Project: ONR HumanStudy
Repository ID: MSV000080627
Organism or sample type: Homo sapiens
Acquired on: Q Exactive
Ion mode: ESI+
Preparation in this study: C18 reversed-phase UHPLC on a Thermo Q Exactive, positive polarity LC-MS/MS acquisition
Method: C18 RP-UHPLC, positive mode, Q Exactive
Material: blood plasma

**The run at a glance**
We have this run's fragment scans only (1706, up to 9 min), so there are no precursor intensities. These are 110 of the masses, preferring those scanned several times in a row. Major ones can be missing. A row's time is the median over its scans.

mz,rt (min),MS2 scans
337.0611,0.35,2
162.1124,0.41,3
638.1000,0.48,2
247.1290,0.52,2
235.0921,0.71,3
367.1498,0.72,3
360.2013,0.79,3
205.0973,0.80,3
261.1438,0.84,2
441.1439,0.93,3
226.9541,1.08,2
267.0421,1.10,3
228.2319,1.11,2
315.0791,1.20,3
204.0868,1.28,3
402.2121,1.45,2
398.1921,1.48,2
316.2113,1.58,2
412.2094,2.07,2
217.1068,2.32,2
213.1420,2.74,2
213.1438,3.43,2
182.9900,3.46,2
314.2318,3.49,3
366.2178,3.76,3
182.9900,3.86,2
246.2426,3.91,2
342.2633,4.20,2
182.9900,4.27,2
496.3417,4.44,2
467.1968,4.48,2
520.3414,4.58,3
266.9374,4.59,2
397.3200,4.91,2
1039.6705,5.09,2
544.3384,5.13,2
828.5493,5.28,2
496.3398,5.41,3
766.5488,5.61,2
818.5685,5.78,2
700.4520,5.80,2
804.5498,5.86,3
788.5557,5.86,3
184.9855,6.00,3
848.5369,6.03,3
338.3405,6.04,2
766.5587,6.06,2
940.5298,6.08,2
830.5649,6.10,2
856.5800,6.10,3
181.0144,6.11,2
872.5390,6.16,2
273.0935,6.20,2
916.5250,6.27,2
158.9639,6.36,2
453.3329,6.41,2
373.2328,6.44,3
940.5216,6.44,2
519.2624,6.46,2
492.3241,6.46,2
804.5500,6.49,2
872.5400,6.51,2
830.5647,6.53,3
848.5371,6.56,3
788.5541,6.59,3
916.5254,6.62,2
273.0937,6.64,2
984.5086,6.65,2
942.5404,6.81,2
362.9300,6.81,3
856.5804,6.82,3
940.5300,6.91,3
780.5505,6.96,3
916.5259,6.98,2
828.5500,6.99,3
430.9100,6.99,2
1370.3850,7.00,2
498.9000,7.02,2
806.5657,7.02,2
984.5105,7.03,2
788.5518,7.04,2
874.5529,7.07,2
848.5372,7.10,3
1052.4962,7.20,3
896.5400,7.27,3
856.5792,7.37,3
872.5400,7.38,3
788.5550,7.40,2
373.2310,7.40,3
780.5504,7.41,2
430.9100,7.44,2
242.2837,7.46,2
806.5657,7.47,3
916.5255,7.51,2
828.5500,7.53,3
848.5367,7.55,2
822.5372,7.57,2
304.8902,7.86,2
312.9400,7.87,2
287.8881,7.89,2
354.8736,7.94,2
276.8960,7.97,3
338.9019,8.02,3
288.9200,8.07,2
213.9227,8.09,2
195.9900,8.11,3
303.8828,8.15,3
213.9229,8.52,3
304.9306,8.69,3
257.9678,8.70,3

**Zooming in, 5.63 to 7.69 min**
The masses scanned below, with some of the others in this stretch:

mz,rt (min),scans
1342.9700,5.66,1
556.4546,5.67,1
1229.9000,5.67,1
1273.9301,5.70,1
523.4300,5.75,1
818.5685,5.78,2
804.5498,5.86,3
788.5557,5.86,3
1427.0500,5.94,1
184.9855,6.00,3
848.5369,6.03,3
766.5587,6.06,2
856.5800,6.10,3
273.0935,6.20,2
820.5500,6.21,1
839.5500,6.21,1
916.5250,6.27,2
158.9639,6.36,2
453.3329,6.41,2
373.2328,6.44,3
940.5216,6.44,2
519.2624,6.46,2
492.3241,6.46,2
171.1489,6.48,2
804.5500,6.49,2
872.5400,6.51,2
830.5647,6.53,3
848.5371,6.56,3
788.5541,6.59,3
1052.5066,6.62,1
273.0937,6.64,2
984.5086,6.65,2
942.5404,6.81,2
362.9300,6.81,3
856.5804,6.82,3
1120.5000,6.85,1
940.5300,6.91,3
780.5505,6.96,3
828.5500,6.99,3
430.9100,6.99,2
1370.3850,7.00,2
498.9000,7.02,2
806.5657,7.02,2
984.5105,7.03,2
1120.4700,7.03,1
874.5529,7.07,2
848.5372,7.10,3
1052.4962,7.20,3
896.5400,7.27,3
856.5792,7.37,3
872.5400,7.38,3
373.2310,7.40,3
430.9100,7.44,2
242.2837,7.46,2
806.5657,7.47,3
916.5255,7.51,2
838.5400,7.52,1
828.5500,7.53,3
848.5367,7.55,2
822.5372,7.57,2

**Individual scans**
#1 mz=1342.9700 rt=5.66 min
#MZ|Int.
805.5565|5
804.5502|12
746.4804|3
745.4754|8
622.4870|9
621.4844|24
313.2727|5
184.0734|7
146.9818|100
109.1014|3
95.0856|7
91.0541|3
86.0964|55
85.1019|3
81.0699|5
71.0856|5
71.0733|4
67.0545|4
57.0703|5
By mass alone: 95.0856 C7H11+, 86.0964 C5H12N+.

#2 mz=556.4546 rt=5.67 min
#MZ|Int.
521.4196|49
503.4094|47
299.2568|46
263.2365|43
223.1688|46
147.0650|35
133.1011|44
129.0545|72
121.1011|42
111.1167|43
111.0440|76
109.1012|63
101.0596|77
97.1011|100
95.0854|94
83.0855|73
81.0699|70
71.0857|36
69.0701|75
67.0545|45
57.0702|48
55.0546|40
Likely formula C32H58O6 ([M+NH4]+, ion C32H62NO6+). This scan alone may not settle the call.
Peaks:
  55.0546 = C4H7+
  57.0702 = C4H9+
  67.0545 = C5H7+
  69.0701 = C5H9+
  71.0857 = C5H11+
  81.0699 = C6H9+
  83.0855 = C6H11+
  95.0854 = C7H11+
  97.1011 = C7H13+
  101.0596 = C5H9O2+
  109.1012 = C8H13+
  111.0440 = C6H7O2+
  111.1167 = C8H15+
  121.1011 = C9H13+
  129.0545 = C6H9O3+
  133.1011 = C10H13+
  147.0650 = C6H11O4+
  223.1688 = C14H23O2+
  263.2365 = C18H31O+
  299.2568 = C18H35O3+
  503.4094 = C32H55O4+ loss of 2 H2O + NH3
  521.4196 = C32H57O5+ loss of H2O + NH3

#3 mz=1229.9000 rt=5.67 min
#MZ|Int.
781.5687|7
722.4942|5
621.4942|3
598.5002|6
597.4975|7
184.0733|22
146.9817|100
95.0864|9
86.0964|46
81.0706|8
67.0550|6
By mass alone: 95.0864 C7H11+, 86.0964 C5H12N+, 81.0706 C6H9+, 67.0550 C5H7+.

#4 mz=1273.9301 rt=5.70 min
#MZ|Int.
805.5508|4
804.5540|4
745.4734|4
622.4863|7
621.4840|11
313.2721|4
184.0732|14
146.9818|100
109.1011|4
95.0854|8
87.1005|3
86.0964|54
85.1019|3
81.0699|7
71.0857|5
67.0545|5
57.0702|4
By mass alone: 95.0854 C7H11+, 86.0964 C5H12N+, 81.0699 C6H9+.

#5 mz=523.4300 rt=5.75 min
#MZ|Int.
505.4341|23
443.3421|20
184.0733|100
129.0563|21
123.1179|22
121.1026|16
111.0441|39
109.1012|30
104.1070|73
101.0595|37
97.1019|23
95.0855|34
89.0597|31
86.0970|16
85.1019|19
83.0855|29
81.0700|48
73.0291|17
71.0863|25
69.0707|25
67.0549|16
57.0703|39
By mass alone: 123.1179 C9H15+, 109.1012 C8H13+, 104.1070 C5H14NO+, 97.1019 C7H13+, 95.0855 C7H11+, 89.0597 C4H9O2+, 86.0970 C5H12N+, 85.1019 C6H13+, 83.0855 C6H11+, 81.0700 C6H9+, 73.0291 C3H5O2+, 71.0863 C5H11+, 69.0707 C5H9+, 67.0549 C5H7+, 57.0703 C4H9+.

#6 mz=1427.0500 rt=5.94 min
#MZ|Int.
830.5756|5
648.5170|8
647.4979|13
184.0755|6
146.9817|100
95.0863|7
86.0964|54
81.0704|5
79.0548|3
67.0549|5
By mass alone: 95.0863 C7H11+, 86.0964 C5H12N+, 81.0704 C6H9+.

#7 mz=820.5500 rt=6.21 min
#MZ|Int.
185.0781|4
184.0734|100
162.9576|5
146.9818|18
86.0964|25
Probably PC 38:7;O, C46H78NO9P, as [M+H]+.
Peaks:
  86.0964 = C5H12N+
  184.0734 = C5H15NO4P+

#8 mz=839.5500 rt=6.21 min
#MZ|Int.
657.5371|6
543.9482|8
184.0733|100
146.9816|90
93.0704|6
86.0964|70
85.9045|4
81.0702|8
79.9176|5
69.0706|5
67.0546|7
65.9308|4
By mass alone: 93.0704 C7H9+, 86.0964 C5H12N+, 81.0702 C6H9+, 69.0706 C5H9+, 67.0546 C5H7+.

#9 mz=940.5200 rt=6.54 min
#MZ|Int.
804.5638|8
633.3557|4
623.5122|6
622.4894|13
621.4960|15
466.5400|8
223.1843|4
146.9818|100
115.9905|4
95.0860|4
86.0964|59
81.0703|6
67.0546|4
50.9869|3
By mass alone: 86.0964 C5H12N+, 81.0703 C6H9+.

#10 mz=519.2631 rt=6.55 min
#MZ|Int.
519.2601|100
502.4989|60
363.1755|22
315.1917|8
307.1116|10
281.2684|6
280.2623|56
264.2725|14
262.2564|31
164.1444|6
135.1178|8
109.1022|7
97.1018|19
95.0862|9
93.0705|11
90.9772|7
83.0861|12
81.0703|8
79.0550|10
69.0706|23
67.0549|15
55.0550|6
By mass alone: 164.1444 C11H18N+, 135.1178 C10H15+, 109.1022 C8H13+, 97.1018 C7H13+, 95.0862 C7H11+, 93.0705 C7H9+, 83.0861 C6H11+, 81.0703 C6H9+, 79.0550 C6H7+, 69.0706 C5H9+, 67.0549 C5H7+, 55.0550 C4H7+.

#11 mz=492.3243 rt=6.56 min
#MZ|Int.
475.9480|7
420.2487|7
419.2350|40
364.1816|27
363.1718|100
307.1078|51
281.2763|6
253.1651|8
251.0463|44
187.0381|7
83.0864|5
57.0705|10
Tentatively bis(2,4-ditert-butylphenyl) hydrogen phosphate, CC(C)(C)c1ccc(OP(=O)(O)Oc2ccc(C(C)(C)C)cc2C(C)(C)C)c(C(C)(C)C)c1 (C28H43O4P, [M+NH4]+).
Possible structures for C28H43O4P [M+NH4]+ (probability):
  bis(2,4-ditert-butylphenyl) hydrogen phosphate, CC(C)(C)c1ccc(OP(=O)(O)Oc2ccc(C(C)(C)C)cc2C(C)(C)C)c(C(C)(C)C)c1: 0.62
  bis(2,6-ditert-butylphenyl) hydrogen phosphate, CC(C)(C)c1cccc(C(C)(C)C)c1OP(=O)(O)Oc1c(C(C)(C)C)cccc1C(C)(C)C: 0.04
  bis(3,5-ditert-butylphenyl) hydrogen phosphate, CC(C)(C)c1cc(OP(=O)(O)Oc2cc(C(C)(C)C)cc(C(C)(C)C)c2)cc(C(C)(C)C)c1: 0.03
  none of these: 0.31
Peaks:
  57.0705 = C4H9+
  83.0864 = C6H11+
  251.0463 = C12H12O4P+
  307.1078 = C16H20O4P+
  363.1718 = C20H28O4P+
  364.1816 = C20H29O4P+•
  419.2350 = C24H36O4P+ loss of C4H11N

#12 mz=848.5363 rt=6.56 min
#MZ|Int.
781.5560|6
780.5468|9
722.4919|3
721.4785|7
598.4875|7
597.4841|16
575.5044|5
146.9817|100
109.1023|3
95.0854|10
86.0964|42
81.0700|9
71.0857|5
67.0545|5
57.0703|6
Tentative composition C45H80NNaO10P+. Another ion of the same compound would help confirm this.
Peaks:
  57.0703 = C4H9+
  67.0545 = C5H7+
  71.0857 = C5H11+
  81.0700 = C6H9+
  86.0964 = C5H12N+
  95.0854 = C7H11+
  146.9817 = C2H5NaO4P+

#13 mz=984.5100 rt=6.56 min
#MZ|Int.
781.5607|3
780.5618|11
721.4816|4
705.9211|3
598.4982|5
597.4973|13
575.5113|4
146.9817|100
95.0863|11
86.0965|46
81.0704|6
By mass alone: 95.0863 C7H11+, 86.0965 C5H12N+, 81.0704 C6H9+.

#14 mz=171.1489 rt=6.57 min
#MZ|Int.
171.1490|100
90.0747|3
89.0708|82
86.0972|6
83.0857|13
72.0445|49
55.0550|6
Likely formula C9H18N2O ([M+H]+, ion C9H19N2O+).
Possible structures for C9H18N2O [M+H]+ (probability):
  3-Cyclohexyl-1,1-dimethylurea, CN(C)C(=O)NC1CCCCC1: 0.28
  none of these: 0.72
Peaks:
  55.0550 = C4H7+
  72.0445 = C3H6NO+ loss of C6H13N
  83.0857 = C6H11+ loss of C3H8N2O
  86.0972 = C5H12N+ loss of C4H7NO
  89.0708 = C3H9N2O+ loss of C6H10
  171.1490 = precursor

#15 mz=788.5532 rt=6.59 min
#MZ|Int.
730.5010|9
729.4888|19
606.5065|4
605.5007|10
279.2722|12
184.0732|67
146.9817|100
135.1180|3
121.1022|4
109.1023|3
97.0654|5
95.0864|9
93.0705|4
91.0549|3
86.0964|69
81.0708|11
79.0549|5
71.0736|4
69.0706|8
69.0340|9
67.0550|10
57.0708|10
Likely formula C44H80NO7P ([M+Na]+, ion C44H80NNaO7P+).
Peaks:
  57.0708 = C4H9+
  67.0550 = C5H7+
  69.0340 = C4H5O+
  69.0706 = C5H9+
  79.0549 = C6H7+
  81.0708 = C6H9+
  86.0964 = C5H12N+
  93.0705 = C7H9+
  95.0864 = C7H11+
  97.0654 = C6H9O+
  121.1022 = C9H13+
  146.9817 = C2H5NaO4P+

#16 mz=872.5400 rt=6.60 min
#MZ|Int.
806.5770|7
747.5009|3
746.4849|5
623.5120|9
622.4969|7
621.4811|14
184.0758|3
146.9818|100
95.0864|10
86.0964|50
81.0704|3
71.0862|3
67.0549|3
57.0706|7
By mass alone: 95.0864 C7H11+, 86.0964 C5H12N+, 57.0706 C4H9+.

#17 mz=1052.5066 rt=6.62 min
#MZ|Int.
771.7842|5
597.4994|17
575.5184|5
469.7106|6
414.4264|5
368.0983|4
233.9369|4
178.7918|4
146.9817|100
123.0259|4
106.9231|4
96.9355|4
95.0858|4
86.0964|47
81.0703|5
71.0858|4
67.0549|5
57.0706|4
By mass alone: 86.0964 C5H12N+, 67.0549 C5H7+.

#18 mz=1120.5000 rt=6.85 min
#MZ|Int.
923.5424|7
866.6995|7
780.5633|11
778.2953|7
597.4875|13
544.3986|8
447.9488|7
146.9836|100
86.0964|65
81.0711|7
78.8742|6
By mass alone: 86.0964 C5H12N+, 81.0711 C6H9+.

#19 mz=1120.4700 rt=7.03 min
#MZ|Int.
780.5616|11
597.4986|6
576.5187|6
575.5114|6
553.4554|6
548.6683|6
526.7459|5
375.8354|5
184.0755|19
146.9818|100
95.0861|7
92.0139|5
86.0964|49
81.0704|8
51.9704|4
By mass alone: 95.0861 C7H11+, 86.0964 C5H12N+, 81.0704 C6H9+.

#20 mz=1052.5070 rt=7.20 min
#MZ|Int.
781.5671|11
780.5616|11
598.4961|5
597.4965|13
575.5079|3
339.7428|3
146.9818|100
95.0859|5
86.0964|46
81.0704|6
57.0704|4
By mass alone: 86.0964 C5H12N+, 81.0704 C6H9+.

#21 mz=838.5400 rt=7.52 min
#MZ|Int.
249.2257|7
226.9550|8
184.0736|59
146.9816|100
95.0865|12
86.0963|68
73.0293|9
By mass alone: 95.0865 C7H11+, 86.0963 C5H12N+, 73.0293 C3H5O2+.

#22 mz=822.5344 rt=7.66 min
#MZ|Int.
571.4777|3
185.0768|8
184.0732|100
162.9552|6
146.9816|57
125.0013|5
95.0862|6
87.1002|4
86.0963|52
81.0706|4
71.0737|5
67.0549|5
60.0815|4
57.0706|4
By mass alone: 95.0862 C7H11+, 86.0963 C5H12N+.

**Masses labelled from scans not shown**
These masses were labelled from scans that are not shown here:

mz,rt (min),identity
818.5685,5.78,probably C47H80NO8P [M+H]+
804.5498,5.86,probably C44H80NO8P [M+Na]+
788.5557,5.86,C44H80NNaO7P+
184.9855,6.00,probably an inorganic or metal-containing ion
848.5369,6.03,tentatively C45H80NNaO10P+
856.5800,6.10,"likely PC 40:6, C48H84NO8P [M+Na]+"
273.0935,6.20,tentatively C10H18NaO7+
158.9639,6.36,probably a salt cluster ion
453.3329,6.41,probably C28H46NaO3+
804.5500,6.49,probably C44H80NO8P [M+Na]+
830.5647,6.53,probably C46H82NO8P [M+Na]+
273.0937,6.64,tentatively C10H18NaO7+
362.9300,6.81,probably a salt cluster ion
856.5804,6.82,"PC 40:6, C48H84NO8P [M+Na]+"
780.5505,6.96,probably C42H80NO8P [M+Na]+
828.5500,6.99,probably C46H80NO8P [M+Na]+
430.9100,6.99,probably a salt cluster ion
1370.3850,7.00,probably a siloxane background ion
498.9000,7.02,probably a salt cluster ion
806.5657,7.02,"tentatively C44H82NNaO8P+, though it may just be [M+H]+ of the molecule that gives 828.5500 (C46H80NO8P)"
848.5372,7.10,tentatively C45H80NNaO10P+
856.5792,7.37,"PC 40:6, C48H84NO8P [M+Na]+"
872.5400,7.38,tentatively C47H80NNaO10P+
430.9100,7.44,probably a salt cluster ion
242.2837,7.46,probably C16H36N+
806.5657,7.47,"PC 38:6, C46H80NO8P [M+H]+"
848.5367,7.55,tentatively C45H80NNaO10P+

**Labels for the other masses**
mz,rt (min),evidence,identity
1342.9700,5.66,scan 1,unknown
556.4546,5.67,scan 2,probably C32H58O6 [M+NH4]+
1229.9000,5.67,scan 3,unknown
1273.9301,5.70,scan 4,unknown
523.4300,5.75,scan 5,unknown
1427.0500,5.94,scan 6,unknown
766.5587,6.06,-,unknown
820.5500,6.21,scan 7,"likely PC 38:7;O, C46H78NO9P [M+H]+"
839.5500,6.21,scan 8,unknown
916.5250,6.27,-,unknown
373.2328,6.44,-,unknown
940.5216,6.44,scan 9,unknown
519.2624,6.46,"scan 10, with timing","probably [M+2Na-H]+ of the molecule that gives 492.3241 (C28H43O4P), usually a lab contaminant"
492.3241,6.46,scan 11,"tentatively bis(2,4-ditert-butylphenyl) hydrogen phosphate, C28H43O4P [M+NH4]+, usually a lab contaminant"
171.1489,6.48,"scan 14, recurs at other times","probably C9H18N2O [M+H]+ (perhaps background, or a peak's tail)"
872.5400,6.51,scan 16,unknown
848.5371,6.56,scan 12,tentatively C45H80NNaO10P+
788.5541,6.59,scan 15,probably C44H80NO7P [M+Na]+
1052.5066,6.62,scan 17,unknown
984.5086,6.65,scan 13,unknown
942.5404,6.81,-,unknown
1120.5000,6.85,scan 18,unknown
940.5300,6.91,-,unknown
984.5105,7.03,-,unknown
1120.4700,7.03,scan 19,unknown
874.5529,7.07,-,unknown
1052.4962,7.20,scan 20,unknown
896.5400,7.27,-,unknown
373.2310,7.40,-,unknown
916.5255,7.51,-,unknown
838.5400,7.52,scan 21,unknown
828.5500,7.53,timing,probably [M+Na]+ of the molecule that gives 806.5657 (PC 38:6)
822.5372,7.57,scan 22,unknown

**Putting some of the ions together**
- At 6.46 min, 2 masses probably come from one molecule, tentatively bis(2,4-ditert-butylphenyl) hydrogen phosphate (C28H43O4P), usually a lab contaminant: 492.3241 [M+NH4]+ and 519.2624 [M+2Na-H]+.
- At 7.47 min, 2 masses probably come from one molecule, PC 38:6 (C46H80NO8P): 806.5657 [M+H]+ and 828.5500 [M+Na]+.